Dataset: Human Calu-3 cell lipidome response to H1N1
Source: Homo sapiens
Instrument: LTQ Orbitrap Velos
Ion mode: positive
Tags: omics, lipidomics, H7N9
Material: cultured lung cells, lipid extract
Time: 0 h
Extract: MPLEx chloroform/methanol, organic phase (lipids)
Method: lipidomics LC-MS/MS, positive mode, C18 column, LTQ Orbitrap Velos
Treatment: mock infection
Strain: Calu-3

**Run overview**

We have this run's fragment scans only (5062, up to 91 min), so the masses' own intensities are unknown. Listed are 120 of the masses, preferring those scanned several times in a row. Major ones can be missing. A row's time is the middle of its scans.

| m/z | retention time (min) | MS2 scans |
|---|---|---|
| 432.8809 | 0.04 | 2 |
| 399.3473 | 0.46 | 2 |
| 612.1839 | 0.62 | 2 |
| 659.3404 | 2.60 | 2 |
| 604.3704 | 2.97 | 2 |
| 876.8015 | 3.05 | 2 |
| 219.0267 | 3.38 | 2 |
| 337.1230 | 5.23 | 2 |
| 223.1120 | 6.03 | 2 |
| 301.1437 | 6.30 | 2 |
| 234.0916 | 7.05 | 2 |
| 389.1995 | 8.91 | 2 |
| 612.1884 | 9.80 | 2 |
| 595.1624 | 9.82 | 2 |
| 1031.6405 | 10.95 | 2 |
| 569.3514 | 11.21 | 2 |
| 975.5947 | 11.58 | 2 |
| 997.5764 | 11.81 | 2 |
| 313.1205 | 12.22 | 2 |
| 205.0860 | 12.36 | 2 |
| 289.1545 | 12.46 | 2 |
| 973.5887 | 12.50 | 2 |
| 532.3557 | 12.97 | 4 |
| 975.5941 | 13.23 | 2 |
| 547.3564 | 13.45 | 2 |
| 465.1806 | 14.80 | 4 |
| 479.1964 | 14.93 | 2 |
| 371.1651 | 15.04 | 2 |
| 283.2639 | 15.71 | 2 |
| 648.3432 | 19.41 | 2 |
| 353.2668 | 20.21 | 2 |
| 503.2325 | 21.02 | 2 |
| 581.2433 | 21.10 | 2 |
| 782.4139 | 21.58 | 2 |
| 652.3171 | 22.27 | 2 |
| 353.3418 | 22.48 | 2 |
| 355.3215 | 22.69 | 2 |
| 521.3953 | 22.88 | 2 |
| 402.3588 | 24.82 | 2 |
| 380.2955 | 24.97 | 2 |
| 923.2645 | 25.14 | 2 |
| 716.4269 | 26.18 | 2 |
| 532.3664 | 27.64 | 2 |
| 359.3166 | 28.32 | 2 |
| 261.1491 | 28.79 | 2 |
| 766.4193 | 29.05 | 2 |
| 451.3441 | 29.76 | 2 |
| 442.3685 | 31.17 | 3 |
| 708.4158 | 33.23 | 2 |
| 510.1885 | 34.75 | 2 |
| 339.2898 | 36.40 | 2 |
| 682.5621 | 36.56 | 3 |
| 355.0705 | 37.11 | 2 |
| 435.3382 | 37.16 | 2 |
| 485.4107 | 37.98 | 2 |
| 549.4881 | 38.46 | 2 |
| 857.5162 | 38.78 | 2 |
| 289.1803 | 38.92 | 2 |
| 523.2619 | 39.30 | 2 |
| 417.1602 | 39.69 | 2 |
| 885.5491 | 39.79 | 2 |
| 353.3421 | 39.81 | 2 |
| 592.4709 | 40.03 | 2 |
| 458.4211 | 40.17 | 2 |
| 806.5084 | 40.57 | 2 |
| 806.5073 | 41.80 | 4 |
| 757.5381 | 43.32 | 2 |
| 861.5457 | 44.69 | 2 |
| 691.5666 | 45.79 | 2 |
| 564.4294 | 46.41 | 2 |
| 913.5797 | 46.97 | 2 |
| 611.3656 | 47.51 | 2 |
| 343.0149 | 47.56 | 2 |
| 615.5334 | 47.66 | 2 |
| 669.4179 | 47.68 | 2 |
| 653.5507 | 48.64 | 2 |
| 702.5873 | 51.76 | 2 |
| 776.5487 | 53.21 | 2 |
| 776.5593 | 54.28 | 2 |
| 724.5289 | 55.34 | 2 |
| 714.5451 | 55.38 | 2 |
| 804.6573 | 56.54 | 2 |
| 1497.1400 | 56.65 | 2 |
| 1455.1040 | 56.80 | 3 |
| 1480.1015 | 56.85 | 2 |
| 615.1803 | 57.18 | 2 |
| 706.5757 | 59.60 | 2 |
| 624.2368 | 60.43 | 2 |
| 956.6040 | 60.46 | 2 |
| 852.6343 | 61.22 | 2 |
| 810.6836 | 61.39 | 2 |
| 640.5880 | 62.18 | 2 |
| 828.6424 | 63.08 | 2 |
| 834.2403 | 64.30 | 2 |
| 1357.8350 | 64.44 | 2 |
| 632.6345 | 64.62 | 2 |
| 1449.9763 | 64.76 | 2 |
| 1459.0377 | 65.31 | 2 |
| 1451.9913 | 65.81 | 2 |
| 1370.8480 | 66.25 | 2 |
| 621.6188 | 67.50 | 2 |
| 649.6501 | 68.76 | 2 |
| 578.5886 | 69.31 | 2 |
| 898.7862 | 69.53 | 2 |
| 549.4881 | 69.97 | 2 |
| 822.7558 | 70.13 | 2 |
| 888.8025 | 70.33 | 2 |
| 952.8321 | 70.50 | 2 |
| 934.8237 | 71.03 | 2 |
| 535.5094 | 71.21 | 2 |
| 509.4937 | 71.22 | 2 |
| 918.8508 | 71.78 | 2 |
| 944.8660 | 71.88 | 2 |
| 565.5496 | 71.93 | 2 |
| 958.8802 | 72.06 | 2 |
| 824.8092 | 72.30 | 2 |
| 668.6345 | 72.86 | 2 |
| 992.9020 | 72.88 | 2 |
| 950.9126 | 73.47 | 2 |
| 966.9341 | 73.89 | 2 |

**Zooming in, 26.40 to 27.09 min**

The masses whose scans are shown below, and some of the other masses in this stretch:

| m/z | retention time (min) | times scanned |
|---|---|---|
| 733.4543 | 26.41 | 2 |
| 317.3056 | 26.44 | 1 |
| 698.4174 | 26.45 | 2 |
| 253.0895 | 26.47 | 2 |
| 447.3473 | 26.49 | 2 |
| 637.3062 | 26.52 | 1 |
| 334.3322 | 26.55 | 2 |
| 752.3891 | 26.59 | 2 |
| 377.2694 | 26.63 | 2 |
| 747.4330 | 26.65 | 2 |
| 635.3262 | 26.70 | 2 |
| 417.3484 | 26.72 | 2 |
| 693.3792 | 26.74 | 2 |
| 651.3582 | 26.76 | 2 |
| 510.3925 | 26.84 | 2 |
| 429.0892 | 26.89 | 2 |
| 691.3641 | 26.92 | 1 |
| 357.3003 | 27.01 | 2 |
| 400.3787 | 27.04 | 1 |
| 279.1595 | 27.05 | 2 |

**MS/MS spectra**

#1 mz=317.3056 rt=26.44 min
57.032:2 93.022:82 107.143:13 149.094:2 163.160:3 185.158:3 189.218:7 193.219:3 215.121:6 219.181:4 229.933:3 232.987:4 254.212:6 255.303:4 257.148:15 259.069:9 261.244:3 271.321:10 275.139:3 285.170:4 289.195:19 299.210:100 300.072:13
Ion formula probably C19H41O3+. Much of the strong signal is not assigned to this ion.

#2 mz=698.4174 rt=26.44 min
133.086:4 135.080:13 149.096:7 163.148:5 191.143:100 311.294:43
Low-mass fragments fit 135.080 C9H11O+. Ranked ion formulas (unconfirmed): C42H56N3O6+ 0.09.

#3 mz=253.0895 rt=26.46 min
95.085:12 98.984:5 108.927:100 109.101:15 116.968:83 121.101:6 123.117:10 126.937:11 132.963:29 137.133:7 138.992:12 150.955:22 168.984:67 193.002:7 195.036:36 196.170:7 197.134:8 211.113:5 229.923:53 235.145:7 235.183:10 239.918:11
Low-mass fragments fit 123.117 C9H15+, 121.101 C9H13+, 109.101 C8H13+, 95.085 C7H11+.

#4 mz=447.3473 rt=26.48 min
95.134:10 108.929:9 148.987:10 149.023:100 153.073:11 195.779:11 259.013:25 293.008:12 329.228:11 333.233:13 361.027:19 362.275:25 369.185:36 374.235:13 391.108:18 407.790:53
Tentatively Didecyl phthalate, CCCCCCCCCCOC(=O)c1ccccc1C(=O)OCCCCCCCCCC or a related isomer (C28H46O4, [M+H]+).

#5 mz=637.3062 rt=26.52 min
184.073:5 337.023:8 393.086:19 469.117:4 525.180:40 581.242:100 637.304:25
Tentatively CC(C)(C)c1ccc(OP2(=O)OCC3(CO2)COP(=O)(Oc2ccc(C(C)(C)C)cc2C(C)(C)C)OC3)c(C(C)(C)C)c1 (C33H50O8P2, [M+H]+). This scan alone may not settle the call.
Assigned peaks: 337.023 C11H15O8P2+; 393.086 C15H23O8P2+; 469.117 C21H27O8P2+; 525.180 C25H35O8P2+; 581.242 C29H43O8P2+ (C4H8 lost); 637.304 C33H51O8P2+ precursor
Ranked candidates for C33H50O8P2 [M+H]+: 0.60 CC(C)(C)c1ccc(OP2(=O)OCC3(CO2)COP(=O)(Oc2ccc(C(C)(C)C)cc2C(C)(C)C)OC3)c(C(C)(C)C)c1; 0.40 other

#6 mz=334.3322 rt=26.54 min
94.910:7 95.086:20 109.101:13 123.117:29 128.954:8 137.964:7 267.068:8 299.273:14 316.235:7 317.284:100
Ion formula probably C19H44NO3+. This scan alone may not settle the call.

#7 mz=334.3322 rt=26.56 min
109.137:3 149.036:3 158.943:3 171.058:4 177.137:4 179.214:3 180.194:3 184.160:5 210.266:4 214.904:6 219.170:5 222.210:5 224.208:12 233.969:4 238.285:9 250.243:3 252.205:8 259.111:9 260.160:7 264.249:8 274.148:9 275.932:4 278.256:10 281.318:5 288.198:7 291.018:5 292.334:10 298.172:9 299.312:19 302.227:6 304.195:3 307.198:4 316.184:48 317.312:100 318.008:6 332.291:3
Ion formula probably C19H44NO3+. This scan alone may not settle the call. Much of the strong signal is not assigned to this ion.

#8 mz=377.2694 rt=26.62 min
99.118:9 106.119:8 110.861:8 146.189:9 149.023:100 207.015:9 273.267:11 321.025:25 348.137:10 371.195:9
Ion formula probably C23H37O4+.
Assigned peaks: 149.023 C8H5O3+
Ranked candidates for C23H36O4 [M+H]+: 0.12 2-(3,12-dimethyltridecan-4-yloxycarbonyl)benzoic acid, CCC(C)C(CCCCCCCC(C)C)OC(=O)c1ccccc1C(=O)O; 0.04 2-O-decyl 1-O-pentyl benzene-1,2-dicarboxylate, CCCCCCCCCCOC(=O)c1ccccc1C(=O)OCCCCC; 0.04 2-(2-methyltetradecan-5-yloxycarbonyl)benzoic acid, CCCCCCCCCC(CCC(C)C)OC(=O)c1ccccc1C(=O)O; 0.03 2-(13-methyltetradecan-7-yloxycarbonyl)benzoic acid, CCCCCCC(CCCCCC(C)C)OC(=O)c1ccccc1C(=O)O; 0.77 other

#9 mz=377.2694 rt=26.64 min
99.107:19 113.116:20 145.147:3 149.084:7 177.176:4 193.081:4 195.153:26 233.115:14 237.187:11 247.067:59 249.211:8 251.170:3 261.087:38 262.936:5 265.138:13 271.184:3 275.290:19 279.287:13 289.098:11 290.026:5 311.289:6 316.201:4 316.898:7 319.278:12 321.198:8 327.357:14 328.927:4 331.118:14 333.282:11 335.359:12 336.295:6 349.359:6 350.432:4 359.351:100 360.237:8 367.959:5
Ion formula probably C23H37O4+. This scan alone may not settle the call. Much of the strong signal is not assigned to this ion.

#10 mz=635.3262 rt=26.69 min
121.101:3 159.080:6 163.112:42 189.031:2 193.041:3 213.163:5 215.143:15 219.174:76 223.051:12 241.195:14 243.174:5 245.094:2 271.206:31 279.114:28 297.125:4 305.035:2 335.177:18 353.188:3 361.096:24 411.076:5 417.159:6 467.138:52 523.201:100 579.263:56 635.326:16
Losses from the precursor: C4H8 to 579.263. Low-mass fragments fit 163.112 C11H15O+. Ranked ion formulas (unconfirmed): C28H52NaO14+ 0.09.

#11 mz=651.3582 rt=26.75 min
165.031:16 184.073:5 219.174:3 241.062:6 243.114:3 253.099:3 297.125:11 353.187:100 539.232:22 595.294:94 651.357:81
Losses from the precursor: C4H8 to 595.294. Ranked ion formulas (unconfirmed): C35H57O7P2+ 0.48.

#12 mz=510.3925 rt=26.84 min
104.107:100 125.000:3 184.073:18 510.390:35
Probably LPC O-18:0, C26H56NO6P, as [M+H]+.
Assigned peaks: 104.107 C5H14NO+; 184.073 C5H15NO4P+; 510.390 C26H57NO6P+ precursor

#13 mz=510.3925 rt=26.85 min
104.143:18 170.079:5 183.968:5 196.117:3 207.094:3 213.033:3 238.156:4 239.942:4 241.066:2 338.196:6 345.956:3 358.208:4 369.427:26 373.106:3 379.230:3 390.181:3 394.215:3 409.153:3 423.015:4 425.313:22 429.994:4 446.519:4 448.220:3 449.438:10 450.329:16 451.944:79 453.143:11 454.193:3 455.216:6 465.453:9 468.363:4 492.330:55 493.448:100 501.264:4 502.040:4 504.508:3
Ion formula probably C26H57NO6P+. Much of the strong signal is not assigned to this ion.

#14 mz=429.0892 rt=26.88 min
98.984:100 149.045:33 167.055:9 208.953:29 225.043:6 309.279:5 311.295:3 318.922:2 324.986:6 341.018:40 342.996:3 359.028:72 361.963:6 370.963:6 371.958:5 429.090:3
Reads as siloxane background ion.

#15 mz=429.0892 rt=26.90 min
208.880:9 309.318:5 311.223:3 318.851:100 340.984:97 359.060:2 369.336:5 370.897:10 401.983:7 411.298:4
Reads as inorganic or metal-containing ion.

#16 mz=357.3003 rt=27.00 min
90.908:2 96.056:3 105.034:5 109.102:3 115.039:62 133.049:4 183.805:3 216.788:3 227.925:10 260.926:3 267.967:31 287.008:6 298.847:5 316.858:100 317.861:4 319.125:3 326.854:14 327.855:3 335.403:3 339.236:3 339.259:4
Ion formula probably C21H41O4+. Much of the strong signal is not assigned to this ion.

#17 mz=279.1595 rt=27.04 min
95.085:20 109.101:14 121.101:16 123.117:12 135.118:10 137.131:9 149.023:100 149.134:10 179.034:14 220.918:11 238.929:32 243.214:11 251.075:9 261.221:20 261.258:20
Likely formula C16H22O4 ([M+H]+, ion C16H23O4+). Likely class: Benzene and substituted derivatives.
Assigned peaks: 95.085 C7H11+; 109.101 C8H13+; 121.101 C9H13+; 123.117 C9H15+; 149.023 C8H5O3+; 179.034 C9H7O4+

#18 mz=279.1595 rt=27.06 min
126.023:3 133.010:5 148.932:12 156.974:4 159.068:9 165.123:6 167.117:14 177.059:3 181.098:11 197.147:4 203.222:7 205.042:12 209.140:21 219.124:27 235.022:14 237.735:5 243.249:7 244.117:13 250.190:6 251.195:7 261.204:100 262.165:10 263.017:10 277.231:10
Ion formula C16H23O4+; adduct and structure open. This scan alone may not settle the call.

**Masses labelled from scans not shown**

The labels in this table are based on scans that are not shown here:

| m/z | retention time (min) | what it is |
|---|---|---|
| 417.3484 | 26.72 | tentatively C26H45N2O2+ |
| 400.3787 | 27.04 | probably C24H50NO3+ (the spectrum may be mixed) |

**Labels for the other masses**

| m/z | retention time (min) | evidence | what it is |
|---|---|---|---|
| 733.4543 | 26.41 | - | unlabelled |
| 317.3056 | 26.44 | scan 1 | tentatively C19H41O3+ (the spectrum may be mixed) |
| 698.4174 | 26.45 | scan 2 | unlabelled |
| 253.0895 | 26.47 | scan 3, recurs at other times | unlabelled (perhaps background, or a peak's tail) |
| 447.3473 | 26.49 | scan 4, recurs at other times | tentatively Didecyl phthalate or an isomer, C28H46O4 [M+H]+, usually a lab contaminant (perhaps background, or a peak's tail) |
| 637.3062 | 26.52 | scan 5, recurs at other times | tentatively CC(C)(C)c1ccc(OP2(=O)OCC3(CO2)COP(=O)(Oc2ccc(C(C)(C)C)cc2C(C)(C)C)OC3)c(C(C)(C)C)c1, C33H50O8P2 [M+H]+, usually a lab contaminant (perhaps background, or a peak's tail) |
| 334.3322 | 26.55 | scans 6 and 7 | tentatively C19H44NO3+ |
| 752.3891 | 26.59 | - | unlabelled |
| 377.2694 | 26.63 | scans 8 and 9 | tentatively C23H37O4+ |
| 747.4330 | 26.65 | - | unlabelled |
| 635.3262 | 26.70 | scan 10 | unlabelled |
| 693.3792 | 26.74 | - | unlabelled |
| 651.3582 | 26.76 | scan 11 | unlabelled |
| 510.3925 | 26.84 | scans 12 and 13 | likely LPC O-18:0, C26H56NO6P [M+H]+ |
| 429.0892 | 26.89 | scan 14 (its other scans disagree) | probably a siloxane background ion |
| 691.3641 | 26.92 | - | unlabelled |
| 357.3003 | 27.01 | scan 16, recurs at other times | tentatively C21H41O4+ (the spectrum may be mixed) (perhaps background, or a peak's tail) |
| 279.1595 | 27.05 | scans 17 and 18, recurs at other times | probably C16H22O4 [M+H]+ (perhaps background, or a peak's tail) |